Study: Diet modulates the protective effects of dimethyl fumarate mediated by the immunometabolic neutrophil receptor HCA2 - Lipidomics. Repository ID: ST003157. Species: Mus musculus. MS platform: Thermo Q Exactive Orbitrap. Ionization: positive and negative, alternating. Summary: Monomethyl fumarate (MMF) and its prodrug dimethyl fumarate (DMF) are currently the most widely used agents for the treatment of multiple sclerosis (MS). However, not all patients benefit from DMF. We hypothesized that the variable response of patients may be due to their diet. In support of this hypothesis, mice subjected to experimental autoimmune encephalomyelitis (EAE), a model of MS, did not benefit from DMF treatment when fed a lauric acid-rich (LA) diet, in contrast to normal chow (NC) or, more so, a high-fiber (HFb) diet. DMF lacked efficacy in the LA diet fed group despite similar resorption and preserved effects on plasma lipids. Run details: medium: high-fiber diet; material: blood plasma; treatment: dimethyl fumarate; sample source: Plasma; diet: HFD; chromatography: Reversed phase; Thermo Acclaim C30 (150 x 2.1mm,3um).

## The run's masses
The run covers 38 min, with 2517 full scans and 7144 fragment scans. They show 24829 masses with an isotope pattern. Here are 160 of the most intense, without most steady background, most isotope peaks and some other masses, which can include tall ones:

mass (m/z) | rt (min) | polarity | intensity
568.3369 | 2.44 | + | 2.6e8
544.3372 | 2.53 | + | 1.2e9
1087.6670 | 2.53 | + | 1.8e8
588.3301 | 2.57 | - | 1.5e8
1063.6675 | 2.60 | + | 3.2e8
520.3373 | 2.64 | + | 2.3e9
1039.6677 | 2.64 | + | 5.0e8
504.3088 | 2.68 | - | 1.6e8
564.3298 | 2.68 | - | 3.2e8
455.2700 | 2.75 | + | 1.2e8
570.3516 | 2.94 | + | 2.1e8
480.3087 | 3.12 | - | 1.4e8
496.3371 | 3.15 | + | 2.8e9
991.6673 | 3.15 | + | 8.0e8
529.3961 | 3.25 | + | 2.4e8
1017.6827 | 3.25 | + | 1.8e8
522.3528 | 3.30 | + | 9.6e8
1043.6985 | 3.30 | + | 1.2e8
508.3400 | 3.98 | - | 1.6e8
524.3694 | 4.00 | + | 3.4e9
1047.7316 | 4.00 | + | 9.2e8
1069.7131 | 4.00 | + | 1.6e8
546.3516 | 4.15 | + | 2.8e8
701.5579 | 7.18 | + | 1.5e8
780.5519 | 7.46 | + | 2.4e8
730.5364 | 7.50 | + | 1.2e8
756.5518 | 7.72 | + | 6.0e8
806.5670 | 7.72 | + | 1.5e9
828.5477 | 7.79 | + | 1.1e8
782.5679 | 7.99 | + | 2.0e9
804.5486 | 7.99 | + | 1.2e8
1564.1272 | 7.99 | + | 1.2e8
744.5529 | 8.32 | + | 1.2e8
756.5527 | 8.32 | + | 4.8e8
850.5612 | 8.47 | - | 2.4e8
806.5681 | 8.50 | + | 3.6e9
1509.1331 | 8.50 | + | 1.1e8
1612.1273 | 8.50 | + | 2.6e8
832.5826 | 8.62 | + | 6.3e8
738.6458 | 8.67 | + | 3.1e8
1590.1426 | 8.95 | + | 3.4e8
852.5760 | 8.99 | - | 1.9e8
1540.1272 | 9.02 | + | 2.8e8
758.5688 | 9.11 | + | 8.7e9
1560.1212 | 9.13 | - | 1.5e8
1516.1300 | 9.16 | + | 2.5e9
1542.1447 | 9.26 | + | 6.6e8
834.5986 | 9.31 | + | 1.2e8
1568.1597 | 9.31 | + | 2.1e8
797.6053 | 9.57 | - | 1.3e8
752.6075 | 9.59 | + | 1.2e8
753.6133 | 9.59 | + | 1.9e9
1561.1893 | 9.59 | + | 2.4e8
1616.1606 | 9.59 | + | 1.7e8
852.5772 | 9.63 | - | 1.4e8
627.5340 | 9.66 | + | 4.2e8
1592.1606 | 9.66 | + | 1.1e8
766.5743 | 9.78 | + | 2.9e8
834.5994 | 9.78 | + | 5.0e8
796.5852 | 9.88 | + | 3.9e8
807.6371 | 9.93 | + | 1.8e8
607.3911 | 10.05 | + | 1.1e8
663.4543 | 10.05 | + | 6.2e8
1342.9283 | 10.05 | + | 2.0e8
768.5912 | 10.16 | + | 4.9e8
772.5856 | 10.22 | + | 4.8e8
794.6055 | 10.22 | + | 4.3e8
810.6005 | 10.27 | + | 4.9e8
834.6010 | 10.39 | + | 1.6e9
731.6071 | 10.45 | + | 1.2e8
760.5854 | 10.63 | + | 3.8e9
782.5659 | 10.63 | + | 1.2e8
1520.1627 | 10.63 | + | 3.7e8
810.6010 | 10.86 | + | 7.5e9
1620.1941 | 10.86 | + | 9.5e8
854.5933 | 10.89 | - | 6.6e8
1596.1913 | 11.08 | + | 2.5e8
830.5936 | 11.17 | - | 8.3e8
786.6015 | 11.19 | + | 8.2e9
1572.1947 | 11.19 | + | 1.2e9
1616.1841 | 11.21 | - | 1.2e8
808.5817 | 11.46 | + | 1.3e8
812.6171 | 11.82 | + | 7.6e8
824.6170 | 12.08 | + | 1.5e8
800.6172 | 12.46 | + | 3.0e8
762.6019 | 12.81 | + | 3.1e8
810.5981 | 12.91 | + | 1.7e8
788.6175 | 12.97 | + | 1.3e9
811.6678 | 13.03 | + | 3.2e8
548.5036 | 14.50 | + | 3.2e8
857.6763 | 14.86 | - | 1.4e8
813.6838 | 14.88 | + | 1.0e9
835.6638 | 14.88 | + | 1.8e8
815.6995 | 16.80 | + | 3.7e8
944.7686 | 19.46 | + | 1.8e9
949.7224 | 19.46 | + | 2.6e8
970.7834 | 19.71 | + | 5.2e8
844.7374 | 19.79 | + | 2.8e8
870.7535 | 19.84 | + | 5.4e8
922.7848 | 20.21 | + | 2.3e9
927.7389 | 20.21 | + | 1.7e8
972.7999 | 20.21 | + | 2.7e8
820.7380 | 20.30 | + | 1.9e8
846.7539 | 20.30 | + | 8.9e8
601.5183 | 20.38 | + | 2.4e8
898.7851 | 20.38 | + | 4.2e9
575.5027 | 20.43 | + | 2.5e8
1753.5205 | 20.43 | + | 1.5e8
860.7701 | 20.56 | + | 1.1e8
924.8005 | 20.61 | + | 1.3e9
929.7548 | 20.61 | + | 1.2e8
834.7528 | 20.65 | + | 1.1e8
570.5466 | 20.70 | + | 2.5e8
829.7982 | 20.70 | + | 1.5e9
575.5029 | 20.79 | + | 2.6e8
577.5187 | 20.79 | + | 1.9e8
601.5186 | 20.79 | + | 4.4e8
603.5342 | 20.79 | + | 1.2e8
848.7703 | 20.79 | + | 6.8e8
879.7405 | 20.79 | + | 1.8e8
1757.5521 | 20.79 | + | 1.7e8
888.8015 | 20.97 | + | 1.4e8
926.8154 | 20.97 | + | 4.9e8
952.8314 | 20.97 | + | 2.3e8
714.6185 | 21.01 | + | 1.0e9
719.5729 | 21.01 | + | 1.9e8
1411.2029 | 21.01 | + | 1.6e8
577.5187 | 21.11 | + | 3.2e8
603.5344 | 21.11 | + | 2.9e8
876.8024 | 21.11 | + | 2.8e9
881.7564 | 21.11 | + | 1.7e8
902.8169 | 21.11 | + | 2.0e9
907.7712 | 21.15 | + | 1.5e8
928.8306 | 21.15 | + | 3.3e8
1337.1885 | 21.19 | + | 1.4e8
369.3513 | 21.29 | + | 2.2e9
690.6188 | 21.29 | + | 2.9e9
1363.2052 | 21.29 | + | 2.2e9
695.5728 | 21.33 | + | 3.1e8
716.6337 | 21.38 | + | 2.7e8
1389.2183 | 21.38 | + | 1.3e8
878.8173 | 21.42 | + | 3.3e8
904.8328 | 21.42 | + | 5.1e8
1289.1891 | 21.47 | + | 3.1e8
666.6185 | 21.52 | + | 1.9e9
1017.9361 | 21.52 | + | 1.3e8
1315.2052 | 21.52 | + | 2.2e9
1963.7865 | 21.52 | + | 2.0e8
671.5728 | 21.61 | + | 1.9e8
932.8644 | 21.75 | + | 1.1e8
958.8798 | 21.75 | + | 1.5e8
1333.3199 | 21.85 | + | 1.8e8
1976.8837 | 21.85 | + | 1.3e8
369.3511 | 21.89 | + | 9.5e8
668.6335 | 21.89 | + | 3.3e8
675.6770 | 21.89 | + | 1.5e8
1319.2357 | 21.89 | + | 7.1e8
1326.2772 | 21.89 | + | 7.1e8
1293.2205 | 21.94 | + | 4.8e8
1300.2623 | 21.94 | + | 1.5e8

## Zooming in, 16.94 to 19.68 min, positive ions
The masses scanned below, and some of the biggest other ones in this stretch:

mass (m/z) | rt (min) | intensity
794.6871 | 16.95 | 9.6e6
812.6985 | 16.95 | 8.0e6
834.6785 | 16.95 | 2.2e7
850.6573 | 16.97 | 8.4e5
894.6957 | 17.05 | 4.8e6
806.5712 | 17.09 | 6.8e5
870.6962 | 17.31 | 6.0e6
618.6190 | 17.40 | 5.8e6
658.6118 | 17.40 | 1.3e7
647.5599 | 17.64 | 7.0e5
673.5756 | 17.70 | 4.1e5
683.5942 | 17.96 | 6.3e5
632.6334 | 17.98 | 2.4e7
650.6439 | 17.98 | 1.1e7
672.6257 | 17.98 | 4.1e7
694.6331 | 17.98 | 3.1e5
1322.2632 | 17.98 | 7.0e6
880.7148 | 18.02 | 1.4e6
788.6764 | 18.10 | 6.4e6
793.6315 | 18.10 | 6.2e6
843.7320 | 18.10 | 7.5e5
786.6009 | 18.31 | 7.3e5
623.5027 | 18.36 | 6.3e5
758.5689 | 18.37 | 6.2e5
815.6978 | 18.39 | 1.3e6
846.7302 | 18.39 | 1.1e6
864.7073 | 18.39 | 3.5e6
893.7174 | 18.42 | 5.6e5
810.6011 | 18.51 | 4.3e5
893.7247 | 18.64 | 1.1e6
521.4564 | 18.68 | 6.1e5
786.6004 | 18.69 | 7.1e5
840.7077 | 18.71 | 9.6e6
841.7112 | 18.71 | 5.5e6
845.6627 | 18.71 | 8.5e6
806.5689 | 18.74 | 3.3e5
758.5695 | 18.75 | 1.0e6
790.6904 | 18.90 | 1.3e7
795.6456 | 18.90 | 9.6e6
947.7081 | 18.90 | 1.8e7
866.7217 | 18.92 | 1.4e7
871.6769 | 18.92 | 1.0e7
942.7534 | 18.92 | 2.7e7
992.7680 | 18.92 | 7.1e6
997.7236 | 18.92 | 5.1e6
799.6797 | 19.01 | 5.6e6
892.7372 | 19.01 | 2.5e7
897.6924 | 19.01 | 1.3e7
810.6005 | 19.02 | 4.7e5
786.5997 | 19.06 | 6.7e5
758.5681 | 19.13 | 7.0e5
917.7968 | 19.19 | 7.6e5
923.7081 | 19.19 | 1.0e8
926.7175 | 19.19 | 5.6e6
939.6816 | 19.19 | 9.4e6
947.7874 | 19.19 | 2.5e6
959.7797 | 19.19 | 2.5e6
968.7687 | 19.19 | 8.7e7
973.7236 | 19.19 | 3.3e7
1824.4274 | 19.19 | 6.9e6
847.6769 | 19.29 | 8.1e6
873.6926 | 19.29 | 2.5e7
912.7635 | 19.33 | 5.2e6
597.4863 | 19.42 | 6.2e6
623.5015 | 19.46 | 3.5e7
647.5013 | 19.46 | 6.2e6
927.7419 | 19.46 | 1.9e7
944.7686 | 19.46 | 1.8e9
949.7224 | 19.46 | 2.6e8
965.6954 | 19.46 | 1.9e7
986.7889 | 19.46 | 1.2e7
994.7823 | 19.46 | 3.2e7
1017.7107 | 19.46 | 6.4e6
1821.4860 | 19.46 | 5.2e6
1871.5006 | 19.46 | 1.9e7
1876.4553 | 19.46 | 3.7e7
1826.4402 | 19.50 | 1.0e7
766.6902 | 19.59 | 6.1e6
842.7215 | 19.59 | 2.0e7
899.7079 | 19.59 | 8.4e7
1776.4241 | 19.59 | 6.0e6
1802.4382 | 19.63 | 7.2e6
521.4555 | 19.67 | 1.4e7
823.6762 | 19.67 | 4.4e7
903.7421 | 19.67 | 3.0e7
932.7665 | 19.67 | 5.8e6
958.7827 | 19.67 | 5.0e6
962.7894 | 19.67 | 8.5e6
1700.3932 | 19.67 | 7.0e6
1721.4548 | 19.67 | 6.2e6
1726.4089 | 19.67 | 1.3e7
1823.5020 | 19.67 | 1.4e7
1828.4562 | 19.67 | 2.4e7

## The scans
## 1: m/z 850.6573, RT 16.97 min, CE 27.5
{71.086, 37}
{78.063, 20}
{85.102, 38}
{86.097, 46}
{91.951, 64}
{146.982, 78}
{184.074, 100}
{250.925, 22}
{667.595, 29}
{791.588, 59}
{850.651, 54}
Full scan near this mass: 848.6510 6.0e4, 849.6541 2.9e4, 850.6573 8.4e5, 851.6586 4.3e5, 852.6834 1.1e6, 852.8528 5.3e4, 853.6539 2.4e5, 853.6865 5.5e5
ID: Mass differences fit C3H9N to 791.588. Small ions: 86.097 C5H12N+, 85.102 C6H13+, 71.086 C5H11+. Formula: undetermined. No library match.

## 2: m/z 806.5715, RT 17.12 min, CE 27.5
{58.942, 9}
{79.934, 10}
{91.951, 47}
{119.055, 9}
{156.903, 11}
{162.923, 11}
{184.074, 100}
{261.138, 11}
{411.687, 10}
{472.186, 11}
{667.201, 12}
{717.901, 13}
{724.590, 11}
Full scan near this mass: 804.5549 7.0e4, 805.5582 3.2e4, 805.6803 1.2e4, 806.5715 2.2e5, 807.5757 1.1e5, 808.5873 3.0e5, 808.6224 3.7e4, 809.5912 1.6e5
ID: Likely the lipid PC 38:6 (C46H80NO8P, [M+H]+).
Peaks: m/z 724.590 C46H78NO5+ loss of H3O3P | m/z 184.074 C5H15NO4P+

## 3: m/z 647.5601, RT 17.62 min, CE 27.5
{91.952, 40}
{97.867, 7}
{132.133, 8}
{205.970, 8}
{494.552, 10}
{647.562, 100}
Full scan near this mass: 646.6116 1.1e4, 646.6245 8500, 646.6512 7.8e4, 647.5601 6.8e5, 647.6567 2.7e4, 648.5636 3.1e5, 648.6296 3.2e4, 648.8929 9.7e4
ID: Likely inorganic or metal-containing ion.

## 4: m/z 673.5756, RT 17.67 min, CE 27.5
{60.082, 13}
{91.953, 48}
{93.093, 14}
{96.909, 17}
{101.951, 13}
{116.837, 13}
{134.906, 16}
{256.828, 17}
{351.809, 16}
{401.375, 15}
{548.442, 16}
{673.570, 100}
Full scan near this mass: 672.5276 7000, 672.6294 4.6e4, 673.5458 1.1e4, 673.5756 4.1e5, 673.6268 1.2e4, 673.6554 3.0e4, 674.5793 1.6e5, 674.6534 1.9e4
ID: Likely inorganic or metal-containing ion.

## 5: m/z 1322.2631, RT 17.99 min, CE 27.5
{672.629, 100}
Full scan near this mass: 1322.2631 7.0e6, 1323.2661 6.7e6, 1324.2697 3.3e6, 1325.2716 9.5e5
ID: The ion is C84H166N2NaO6+. Another ion of the same compound would help confirm this. Some main peaks are unassigned, so the spectrum may be mixed.

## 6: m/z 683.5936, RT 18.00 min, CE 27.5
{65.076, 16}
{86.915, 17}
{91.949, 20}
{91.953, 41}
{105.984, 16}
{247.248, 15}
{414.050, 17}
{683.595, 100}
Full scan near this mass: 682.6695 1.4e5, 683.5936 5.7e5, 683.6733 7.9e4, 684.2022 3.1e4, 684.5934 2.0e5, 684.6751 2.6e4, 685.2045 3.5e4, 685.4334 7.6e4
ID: Likely inorganic or metal-containing ion.

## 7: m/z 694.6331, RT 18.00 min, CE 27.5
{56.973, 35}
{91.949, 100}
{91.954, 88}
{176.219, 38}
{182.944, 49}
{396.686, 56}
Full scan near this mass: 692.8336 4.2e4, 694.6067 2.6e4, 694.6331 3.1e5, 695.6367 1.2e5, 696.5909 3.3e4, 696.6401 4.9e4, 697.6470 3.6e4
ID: Likely inorganic or metal-containing ion.

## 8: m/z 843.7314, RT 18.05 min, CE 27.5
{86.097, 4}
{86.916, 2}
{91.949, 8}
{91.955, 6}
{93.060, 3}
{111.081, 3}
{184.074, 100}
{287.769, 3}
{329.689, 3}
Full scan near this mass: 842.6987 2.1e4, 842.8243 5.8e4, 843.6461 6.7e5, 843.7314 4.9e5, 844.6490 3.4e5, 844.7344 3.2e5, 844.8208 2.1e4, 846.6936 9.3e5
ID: Likely the lipid SM 44:1;O2 (C49H99N2O6P, [M+H]+). The spectrum may be mixed.
Peaks: m/z 184.074 C5H15NO4P+

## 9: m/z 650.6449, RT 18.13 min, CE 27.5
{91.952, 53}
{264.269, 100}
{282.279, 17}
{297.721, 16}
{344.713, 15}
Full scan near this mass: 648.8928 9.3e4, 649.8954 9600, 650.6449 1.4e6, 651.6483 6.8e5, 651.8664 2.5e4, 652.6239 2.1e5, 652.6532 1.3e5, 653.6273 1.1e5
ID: Level 3: Cer 18:1;O2/24:0 | C42H83NO3 | [M+H]+.
Peaks: m/z 282.279 C18H36NO+ | m/z 264.269 C18H34N+

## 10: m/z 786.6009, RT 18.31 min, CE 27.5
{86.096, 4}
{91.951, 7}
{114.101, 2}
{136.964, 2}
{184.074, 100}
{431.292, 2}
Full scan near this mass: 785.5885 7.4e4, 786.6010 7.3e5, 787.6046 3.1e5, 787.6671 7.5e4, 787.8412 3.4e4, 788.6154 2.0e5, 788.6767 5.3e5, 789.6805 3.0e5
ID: PC 36:2, C44H84NO8P, [M+H]+; phosphatidylcholine by its class-specific fragments. Only the total of carbons and double bonds is known.
Peaks: m/z 184.074 C5H15NO4P+ | m/z 86.096 C5H12N+

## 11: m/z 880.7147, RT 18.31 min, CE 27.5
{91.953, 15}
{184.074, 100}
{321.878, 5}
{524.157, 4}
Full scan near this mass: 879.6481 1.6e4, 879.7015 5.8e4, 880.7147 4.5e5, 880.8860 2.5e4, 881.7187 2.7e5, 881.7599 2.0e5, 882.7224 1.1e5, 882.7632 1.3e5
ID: Likely the lipid PC O-44:4 (C52H98NO7P, [M+H]+).
Peaks: m/z 184.074 C5H15NO4P+

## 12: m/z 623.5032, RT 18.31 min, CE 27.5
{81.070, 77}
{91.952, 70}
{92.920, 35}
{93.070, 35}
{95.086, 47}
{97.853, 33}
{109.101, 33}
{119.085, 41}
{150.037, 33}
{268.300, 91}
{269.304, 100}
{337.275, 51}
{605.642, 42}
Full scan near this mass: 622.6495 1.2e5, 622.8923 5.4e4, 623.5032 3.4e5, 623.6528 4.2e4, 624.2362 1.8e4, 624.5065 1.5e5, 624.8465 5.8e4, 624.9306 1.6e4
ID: Best ion formula, uncertain: C39H68NaO4+. Another ion of the same compound would help confirm this. Some main peaks are unassigned, so the spectrum may be mixed.

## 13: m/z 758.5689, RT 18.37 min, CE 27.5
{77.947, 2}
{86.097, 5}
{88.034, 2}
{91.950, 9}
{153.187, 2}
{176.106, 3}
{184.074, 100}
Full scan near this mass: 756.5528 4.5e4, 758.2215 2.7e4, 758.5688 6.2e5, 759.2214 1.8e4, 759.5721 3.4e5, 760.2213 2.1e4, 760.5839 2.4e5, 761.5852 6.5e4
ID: phosphatidylcholine; PC 34:2; C42H80NO8P; [M+H]+. Only the total of carbons and double bonds is known.
Peaks: m/z 184.074 C5H15NO4P+ | m/z 86.097 C5H12N+

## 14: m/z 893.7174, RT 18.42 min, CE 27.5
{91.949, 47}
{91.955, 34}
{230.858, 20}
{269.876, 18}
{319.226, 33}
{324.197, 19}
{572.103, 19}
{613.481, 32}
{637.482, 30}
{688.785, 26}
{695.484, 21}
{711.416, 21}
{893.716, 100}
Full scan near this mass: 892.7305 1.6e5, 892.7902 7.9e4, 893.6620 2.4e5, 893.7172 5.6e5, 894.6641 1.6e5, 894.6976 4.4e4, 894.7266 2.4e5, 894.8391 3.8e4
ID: The ion is C55H98NaO7+. This scan alone may not settle the call.

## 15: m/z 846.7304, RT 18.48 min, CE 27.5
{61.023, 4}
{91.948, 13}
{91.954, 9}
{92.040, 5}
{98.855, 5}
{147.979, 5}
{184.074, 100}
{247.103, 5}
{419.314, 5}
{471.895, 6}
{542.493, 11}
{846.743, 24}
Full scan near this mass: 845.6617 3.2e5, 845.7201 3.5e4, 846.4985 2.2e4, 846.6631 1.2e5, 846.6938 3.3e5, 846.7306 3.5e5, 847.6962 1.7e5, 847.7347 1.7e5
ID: Tentatively the lipid PC O-41:0 (C49H100NO7P, [M+H]+). The spectrum may be mixed.
Peaks: m/z 846.743 C49H101NO7P+ precursor | m/z 419.314 C26H43O4+ | m/z 184.074 C5H15NO4P+ | m/z 147.979 C3H3NO4P+

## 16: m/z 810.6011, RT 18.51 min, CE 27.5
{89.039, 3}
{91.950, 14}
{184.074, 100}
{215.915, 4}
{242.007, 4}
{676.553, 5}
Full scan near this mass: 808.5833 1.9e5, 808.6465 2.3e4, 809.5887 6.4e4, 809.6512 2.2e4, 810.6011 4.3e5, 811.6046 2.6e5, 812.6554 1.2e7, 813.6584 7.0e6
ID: Level 3: PC 38:4 | C46H84NO8P | [M+H]+. Only the total of carbons and double bonds is known.
Peaks: m/z 184.074 C5H15NO4P+

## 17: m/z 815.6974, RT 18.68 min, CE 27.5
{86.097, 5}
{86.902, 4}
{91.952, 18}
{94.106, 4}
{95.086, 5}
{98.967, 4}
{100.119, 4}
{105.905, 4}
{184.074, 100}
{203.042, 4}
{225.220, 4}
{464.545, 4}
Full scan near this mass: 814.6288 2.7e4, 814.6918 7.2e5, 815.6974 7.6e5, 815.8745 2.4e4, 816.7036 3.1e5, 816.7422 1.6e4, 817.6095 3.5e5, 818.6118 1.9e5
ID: Lipid: SM 42:1;O2 (C47H95N2O6P, [M+H]+).
Peaks: m/z 225.220 C15H29O+ | m/z 203.042 C3H12N2O6P+ | m/z 184.074 C5H15NO4P+ | m/z 95.086 C7H11+ | m/z 86.097 C5H12N+

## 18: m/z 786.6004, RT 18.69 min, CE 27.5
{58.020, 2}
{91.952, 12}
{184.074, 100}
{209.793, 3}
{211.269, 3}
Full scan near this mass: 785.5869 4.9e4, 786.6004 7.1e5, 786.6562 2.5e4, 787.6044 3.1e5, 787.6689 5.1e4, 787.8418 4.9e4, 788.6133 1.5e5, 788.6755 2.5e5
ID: Lipid: PC 36:2 (C44H84NO8P, [M+H]+).
Peaks: m/z 184.074 C5H15NO4P+

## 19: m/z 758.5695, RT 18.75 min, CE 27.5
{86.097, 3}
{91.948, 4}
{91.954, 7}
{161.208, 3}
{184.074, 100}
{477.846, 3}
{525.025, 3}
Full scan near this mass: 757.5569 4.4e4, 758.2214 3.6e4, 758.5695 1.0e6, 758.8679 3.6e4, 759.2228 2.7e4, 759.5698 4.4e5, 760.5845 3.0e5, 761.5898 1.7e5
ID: Lipid: PC 34:2 (C42H80NO8P, [M+H]+).
Peaks: m/z 184.074 C5H15NO4P+

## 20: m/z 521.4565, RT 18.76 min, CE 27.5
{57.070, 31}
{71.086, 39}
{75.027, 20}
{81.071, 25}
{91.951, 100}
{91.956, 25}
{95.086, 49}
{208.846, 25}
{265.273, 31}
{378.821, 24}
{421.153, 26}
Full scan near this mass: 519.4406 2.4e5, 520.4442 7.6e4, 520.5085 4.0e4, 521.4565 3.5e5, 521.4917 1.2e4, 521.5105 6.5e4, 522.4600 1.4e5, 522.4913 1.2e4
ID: The ion is C33H61O4+. This scan alone may not settle the call. Some main peaks are unassigned, so the spectrum may be mixed.

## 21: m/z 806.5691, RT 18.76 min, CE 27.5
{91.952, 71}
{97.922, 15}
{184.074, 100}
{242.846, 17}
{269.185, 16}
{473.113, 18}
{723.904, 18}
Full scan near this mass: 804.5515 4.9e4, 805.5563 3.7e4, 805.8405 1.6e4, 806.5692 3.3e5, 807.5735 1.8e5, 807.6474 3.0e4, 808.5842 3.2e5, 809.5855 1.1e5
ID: [M+H]+ of PC 38:6, C46H80NO8P (rule-based lipid annotation).
Peaks: m/z 184.074 C5H15NO4P+

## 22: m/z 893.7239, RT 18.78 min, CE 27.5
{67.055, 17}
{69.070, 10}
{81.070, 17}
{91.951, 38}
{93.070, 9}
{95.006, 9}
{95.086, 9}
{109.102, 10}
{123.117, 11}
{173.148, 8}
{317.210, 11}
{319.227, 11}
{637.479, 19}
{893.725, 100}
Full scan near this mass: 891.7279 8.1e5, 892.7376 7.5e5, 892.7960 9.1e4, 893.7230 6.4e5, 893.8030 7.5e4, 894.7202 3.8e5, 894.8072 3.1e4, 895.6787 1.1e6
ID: The ion is C55H98NaO7+. Likely class: Glycerolipids. This scan alone may not settle the call.
Peaks: m/z 893.725 C55H98NaO7+ precursor | m/z 637.479 C39H66NaO5+ | m/z 123.117 C9H15+ | m/z 109.102 C8H13+ | m/z 95.086 C7H11+ | m/z 93.070 C7H9+ | m/z 81.070 C6H9+ | m/z 69.070 C5H9+ | m/z 67.055 C5H7+

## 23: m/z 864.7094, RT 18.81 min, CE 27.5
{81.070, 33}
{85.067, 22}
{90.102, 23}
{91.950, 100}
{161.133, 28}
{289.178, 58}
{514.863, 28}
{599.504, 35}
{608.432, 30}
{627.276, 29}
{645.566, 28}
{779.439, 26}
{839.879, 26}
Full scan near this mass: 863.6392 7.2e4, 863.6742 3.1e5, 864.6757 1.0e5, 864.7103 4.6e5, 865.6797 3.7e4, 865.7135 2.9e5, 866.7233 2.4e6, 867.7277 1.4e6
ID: Best ion formula, uncertain: C55H94NO6+.

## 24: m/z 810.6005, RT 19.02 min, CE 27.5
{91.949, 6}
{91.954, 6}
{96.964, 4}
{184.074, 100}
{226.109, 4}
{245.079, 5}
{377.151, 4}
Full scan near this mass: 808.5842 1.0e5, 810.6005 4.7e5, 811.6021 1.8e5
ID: phosphatidylcholine; PC 38:4; C46H84NO8P; [M+H]+. Only the total of carbons and double bonds is known.
Peaks: m/z 377.151 C20H26O5P+ | m/z 245.079 C7H18O7P+ | m/z 226.109 C11H16NO4+ | m/z 184.074 C5H15NO4P+

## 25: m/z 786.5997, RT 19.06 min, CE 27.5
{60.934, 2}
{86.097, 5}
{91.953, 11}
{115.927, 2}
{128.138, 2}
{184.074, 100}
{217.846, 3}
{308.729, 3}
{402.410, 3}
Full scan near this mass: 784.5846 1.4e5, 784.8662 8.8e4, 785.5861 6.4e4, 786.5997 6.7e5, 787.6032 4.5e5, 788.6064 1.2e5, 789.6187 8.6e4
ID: [M+H]+ of PC 36:2, C44H84NO8P (rule-based lipid annotation).
Peaks: m/z 184.074 C5H15NO4P+ | m/z 86.097 C5H12N+

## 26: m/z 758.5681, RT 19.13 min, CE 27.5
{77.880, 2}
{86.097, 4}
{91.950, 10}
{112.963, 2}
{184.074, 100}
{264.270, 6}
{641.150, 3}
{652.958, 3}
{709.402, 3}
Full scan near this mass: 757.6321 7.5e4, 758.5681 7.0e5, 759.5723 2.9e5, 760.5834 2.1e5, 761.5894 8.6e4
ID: Fragments are those of a phosphatidylcholine. Mass fits PC 34:2, C42H80NO8P, as [M+H]+. Only the total of carbons and double bonds is known.
Peaks: m/z 264.270 C18H34N+ | m/z 184.074 C5H15NO4P+

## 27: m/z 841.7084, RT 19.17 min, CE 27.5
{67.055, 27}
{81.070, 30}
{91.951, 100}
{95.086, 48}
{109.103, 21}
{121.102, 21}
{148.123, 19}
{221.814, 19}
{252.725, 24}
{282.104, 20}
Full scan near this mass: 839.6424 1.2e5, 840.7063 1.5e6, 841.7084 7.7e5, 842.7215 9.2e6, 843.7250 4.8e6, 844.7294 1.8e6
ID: Best ion formula, uncertain: C53H94NO6+. The selected precursor is its M+1 isotope peak.

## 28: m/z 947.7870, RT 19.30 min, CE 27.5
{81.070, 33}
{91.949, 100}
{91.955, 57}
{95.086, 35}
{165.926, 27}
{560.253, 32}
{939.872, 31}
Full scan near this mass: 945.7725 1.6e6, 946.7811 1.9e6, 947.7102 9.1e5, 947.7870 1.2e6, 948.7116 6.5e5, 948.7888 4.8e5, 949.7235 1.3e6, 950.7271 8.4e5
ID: Best ion formula, uncertain: C60H103N2O6+. Another ion of the same compound would help confirm this. Some main peaks are unassigned, so the spectrum may be mixed.

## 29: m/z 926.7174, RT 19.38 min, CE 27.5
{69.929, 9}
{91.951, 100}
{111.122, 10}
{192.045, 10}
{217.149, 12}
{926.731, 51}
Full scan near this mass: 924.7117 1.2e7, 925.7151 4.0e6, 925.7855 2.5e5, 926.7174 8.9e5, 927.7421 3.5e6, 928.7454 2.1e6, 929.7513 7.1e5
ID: Best ion formula, uncertain: C51H102NNaO9P+. Another ion of the same compound would help confirm this. Some main peaks are unassigned, so the spectrum may be mixed.

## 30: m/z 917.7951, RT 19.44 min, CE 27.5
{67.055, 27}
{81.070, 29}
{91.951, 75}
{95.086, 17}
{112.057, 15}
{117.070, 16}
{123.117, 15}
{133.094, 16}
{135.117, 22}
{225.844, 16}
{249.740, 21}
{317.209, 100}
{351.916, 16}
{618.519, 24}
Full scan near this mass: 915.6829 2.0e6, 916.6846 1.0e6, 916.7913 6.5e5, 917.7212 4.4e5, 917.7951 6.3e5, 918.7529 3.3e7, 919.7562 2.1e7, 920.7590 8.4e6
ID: Best ion formula, uncertain: C57H106NO7+. The selected precursor is its M+1 isotope peak.

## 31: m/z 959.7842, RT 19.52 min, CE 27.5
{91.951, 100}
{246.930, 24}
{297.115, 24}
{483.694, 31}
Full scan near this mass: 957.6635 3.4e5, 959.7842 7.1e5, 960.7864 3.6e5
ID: Best ion formula, uncertain: C61H103N2O6+. Another ion of the same compound would help confirm this. Some main peaks are unassigned, so the spectrum may be mixed.

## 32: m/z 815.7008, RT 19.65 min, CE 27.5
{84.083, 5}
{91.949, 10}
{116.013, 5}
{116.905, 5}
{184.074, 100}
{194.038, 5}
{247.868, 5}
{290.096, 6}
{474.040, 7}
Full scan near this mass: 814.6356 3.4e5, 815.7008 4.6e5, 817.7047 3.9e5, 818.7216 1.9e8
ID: [M+H]+ of SM 42:1;O2, C47H95N2O6P (rule-based lipid annotation). Only the total of carbons and double bonds is known.
Peaks: m/z 184.074 C5H15NO4P+

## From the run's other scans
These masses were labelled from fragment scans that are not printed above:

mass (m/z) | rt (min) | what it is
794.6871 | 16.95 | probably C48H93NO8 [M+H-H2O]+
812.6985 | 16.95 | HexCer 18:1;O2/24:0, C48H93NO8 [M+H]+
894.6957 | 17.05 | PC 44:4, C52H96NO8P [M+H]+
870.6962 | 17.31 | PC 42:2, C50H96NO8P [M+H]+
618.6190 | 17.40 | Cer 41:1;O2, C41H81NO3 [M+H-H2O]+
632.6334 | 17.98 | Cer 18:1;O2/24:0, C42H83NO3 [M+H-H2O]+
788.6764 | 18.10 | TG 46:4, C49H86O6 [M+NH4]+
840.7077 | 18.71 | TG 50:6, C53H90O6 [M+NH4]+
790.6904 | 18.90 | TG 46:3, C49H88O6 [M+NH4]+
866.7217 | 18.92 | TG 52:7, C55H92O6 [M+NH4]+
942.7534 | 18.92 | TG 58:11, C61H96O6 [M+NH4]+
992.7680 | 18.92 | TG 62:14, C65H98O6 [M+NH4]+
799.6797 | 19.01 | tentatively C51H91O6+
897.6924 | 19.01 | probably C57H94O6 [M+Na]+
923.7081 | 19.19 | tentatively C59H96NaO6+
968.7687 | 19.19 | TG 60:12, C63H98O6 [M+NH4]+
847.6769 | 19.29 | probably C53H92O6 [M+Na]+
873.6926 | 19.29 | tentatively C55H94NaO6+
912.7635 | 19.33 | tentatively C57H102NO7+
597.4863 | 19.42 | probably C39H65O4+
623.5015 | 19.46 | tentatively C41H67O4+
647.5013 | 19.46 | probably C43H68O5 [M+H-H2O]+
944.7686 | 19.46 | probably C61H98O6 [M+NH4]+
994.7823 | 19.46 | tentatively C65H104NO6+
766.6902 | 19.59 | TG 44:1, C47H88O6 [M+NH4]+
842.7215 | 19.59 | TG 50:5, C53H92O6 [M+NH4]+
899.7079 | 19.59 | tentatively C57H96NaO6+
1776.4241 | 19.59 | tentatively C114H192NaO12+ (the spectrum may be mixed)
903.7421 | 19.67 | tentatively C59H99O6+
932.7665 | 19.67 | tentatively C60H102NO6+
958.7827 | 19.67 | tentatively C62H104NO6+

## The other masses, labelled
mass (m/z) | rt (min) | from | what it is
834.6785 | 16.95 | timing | probably [M+Na]+ of the molecule that gives 812.6985 (HexCer 18:1;O2/24:0)
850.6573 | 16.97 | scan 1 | unlabelled
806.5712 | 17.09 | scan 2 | likely PC 38:6, C46H80NO8P [M+H]+
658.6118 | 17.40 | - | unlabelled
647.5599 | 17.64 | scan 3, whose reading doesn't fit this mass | unlabelled
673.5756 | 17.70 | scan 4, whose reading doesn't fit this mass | unlabelled
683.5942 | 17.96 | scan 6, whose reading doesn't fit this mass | unlabelled
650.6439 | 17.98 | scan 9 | Cer 18:1;O2/24:0, C42H83NO3 [M+H]+
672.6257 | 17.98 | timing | probably [M+Na]+ of the molecule that gives 650.6439 (Cer 18:1;O2/24:0)
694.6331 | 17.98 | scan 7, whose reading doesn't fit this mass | unlabelled
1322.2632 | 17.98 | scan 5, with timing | probably [2M+Na]+ of the molecule that gives 650.6439 (Cer 18:1;O2/24:0)
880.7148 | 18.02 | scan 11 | likely PC O-44:4, C52H98NO7P [M+H]+
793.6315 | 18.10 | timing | probably [M+Na]+ of the molecule that gives 788.6764 (TG 46:4)
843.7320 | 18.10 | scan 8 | likely SM 44:1;O2, C49H99N2O6P [M+H]+ (the spectrum may be mixed)
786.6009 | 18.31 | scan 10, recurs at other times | PC 36:2, C44H84NO8P [M+H]+ (perhaps background, or a peak's tail)
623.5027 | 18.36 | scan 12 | tentatively C39H68NaO4+ (the spectrum may be mixed)
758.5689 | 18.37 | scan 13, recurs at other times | PC 34:2, C42H80NO8P [M+H]+ (perhaps background, or a peak's tail)
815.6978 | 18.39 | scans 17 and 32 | SM 42:1;O2, C47H95N2O6P [M+H]+
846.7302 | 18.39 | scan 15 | tentatively PC O-41:0, C49H100NO7P [M+H]+ (the spectrum may be mixed)
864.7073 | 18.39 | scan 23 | tentatively C55H94NO6+
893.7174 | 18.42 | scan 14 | probably C55H98NaO7+
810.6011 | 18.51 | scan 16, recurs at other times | PC 38:4, C46H84NO8P [M+H]+ (perhaps background, or a peak's tail)
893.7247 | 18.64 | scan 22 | probably C55H98NaO7+
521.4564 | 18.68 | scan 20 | probably C33H61O4+ (the spectrum may be mixed)
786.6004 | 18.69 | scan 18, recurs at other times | PC 36:2, C44H84NO8P [M+H]+ (perhaps background, or a peak's tail)
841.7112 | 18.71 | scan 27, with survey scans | probably an isotope peak of 840.7077
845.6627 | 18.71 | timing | probably [M+Na]+ of the molecule that gives 840.7077 (TG 50:6)
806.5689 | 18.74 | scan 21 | PC 38:6, C46H80NO8P [M+H]+
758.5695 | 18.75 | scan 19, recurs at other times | PC 34:2, C42H80NO8P [M+H]+ (perhaps background, or a peak's tail)
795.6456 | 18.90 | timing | probably [M+Na]+ of the molecule that gives 790.6904 (TG 46:3)
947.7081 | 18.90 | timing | probably [M+Na]+ of the molecule that gives 942.7534 (TG 58:11)
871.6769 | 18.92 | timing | probably [M+Na]+ of the molecule that gives 866.7217 (TG 52:7)
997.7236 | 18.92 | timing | probably [M+Na]+ of the molecule that gives 992.7680 (TG 62:14)
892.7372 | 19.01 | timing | probably [M+NH4]+ of the molecule that gives 897.6924 (C57H94O6)
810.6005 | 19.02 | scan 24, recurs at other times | PC 38:4, C46H84NO8P [M+H]+ (perhaps background, or a peak's tail)
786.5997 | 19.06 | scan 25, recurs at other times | PC 36:2, C44H84NO8P [M+H]+ (perhaps background, or a peak's tail)
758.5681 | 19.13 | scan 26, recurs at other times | PC 34:2, C42H80NO8P [M+H]+ (perhaps background, or a peak's tail)
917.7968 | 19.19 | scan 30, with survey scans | probably an isotope peak of 916.7941
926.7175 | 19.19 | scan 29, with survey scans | probably an isotope peak of 923.7081, and not the ion that its scan alone suggests
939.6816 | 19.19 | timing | probably [M+K]+ of the molecule that gives 923.7081 (tentatively C59H96O6)
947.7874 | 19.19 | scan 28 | tentatively C60H103N2O6+ (the spectrum may be mixed)
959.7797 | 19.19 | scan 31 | tentatively C61H103N2O6+ (the spectrum may be mixed)
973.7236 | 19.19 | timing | probably [M+Na]+ of the molecule that gives 968.7687 (TG 60:12)
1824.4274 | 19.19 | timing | probably [2M+Na]+ of the molecule that gives 923.7081 (tentatively C59H96O6)
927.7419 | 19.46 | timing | probably [M+H]+ of the molecule that gives 944.7686 (C61H98O6)
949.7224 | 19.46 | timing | probably [M+Na]+ of the molecule that gives 944.7686 (C61H98O6)
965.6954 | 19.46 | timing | probably [M+K]+ of the molecule that gives 944.7686 (C61H98O6)
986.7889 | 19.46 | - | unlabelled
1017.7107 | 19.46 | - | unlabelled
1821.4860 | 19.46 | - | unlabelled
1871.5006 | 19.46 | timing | probably [2M+NH4]+ of the molecule that gives 944.7686 (C61H98O6)
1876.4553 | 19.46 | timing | probably [2M+Na]+ of the molecule that gives 944.7686 (C61H98O6)
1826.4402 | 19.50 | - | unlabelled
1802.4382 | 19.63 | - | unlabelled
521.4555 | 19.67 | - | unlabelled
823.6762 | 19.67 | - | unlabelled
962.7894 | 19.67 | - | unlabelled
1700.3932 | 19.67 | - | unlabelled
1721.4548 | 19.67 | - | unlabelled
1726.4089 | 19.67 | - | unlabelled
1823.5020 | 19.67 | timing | probably [2M+NH4]+ of the molecule that gives 903.7421 (tentatively C59H98O6)
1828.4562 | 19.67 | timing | probably [2M+Na]+ of the molecule that gives 903.7421 (tentatively C59H98O6)

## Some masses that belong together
- At 16.95 min, 2 masses probably come from one molecule, HexCer 18:1;O2/24:0 (C48H93NO8): 812.6985 [M+H]+ and 834.6785 [M+Na]+.
- At 17.98 min, 3 masses probably come from one molecule, Cer 18:1;O2/24:0 (C42H83NO3): 650.6439 [M+H]+, 672.6257 [M+Na]+ and 1322.2632 [2M+Na]+.
- At 18.10 min, 2 masses probably come from one molecule, TG 46:4 (C49H86O6): 788.6764 [M+NH4]+ and 793.6315 [M+Na]+.
- At 18.71 min, 2 masses probably come from one molecule, TG 50:6 (C53H90O6): 840.7077 [M+NH4]+ and 845.6627 [M+Na]+.
- At 18.90 min, 2 masses probably come from one molecule, TG 46:3 (C49H88O6): 790.6904 [M+NH4]+ and 795.6456 [M+Na]+.
- At 18.92 min, 2 masses probably come from one molecule, TG 58:11 (C61H96O6): 942.7534 [M+NH4]+ and 947.7081 [M+Na]+.
- At 18.92 min, 2 masses probably come from one molecule, TG 52:7 (C55H92O6): 866.7217 [M+NH4]+ and 871.6769 [M+Na]+.
- At 18.92 min, 2 masses probably come from one molecule, TG 62:14 (C65H98O6): 992.7680 [M+NH4]+ and 997.7236 [M+Na]+.
- At 19.01 min, 2 masses probably come from one molecule, C57H94O6: 897.6924 [M+Na]+ and 892.7372 [M+NH4]+.
- At 19.19 min, 2 masses probably come from one molecule, TG 60:12 (C63H98O6): 968.7687 [M+NH4]+ and 973.7236 [M+Na]+.
- At 19.19 min, 3 masses probably come from one molecule, C59H96O6: 923.7081 [M+Na]+, 939.6816 [M+K]+ and 1824.4274 [2M+Na]+.
- At 19.46 min, 6 masses probably come from one molecule, C61H98O6: 944.7686 [M+NH4]+, 927.7419 [M+H]+, 949.7224 [M+Na]+, 965.6954 [M+K]+, 1876.4553 [2M+Na]+ and 1871.5006 [2M+NH4]+.
- At 19.67 min, 3 masses probably come from one molecule, C59H98O6: 903.7421 [M+H]+, 1828.4562 [2M+Na]+ and 1823.5020 [2M+NH4]+.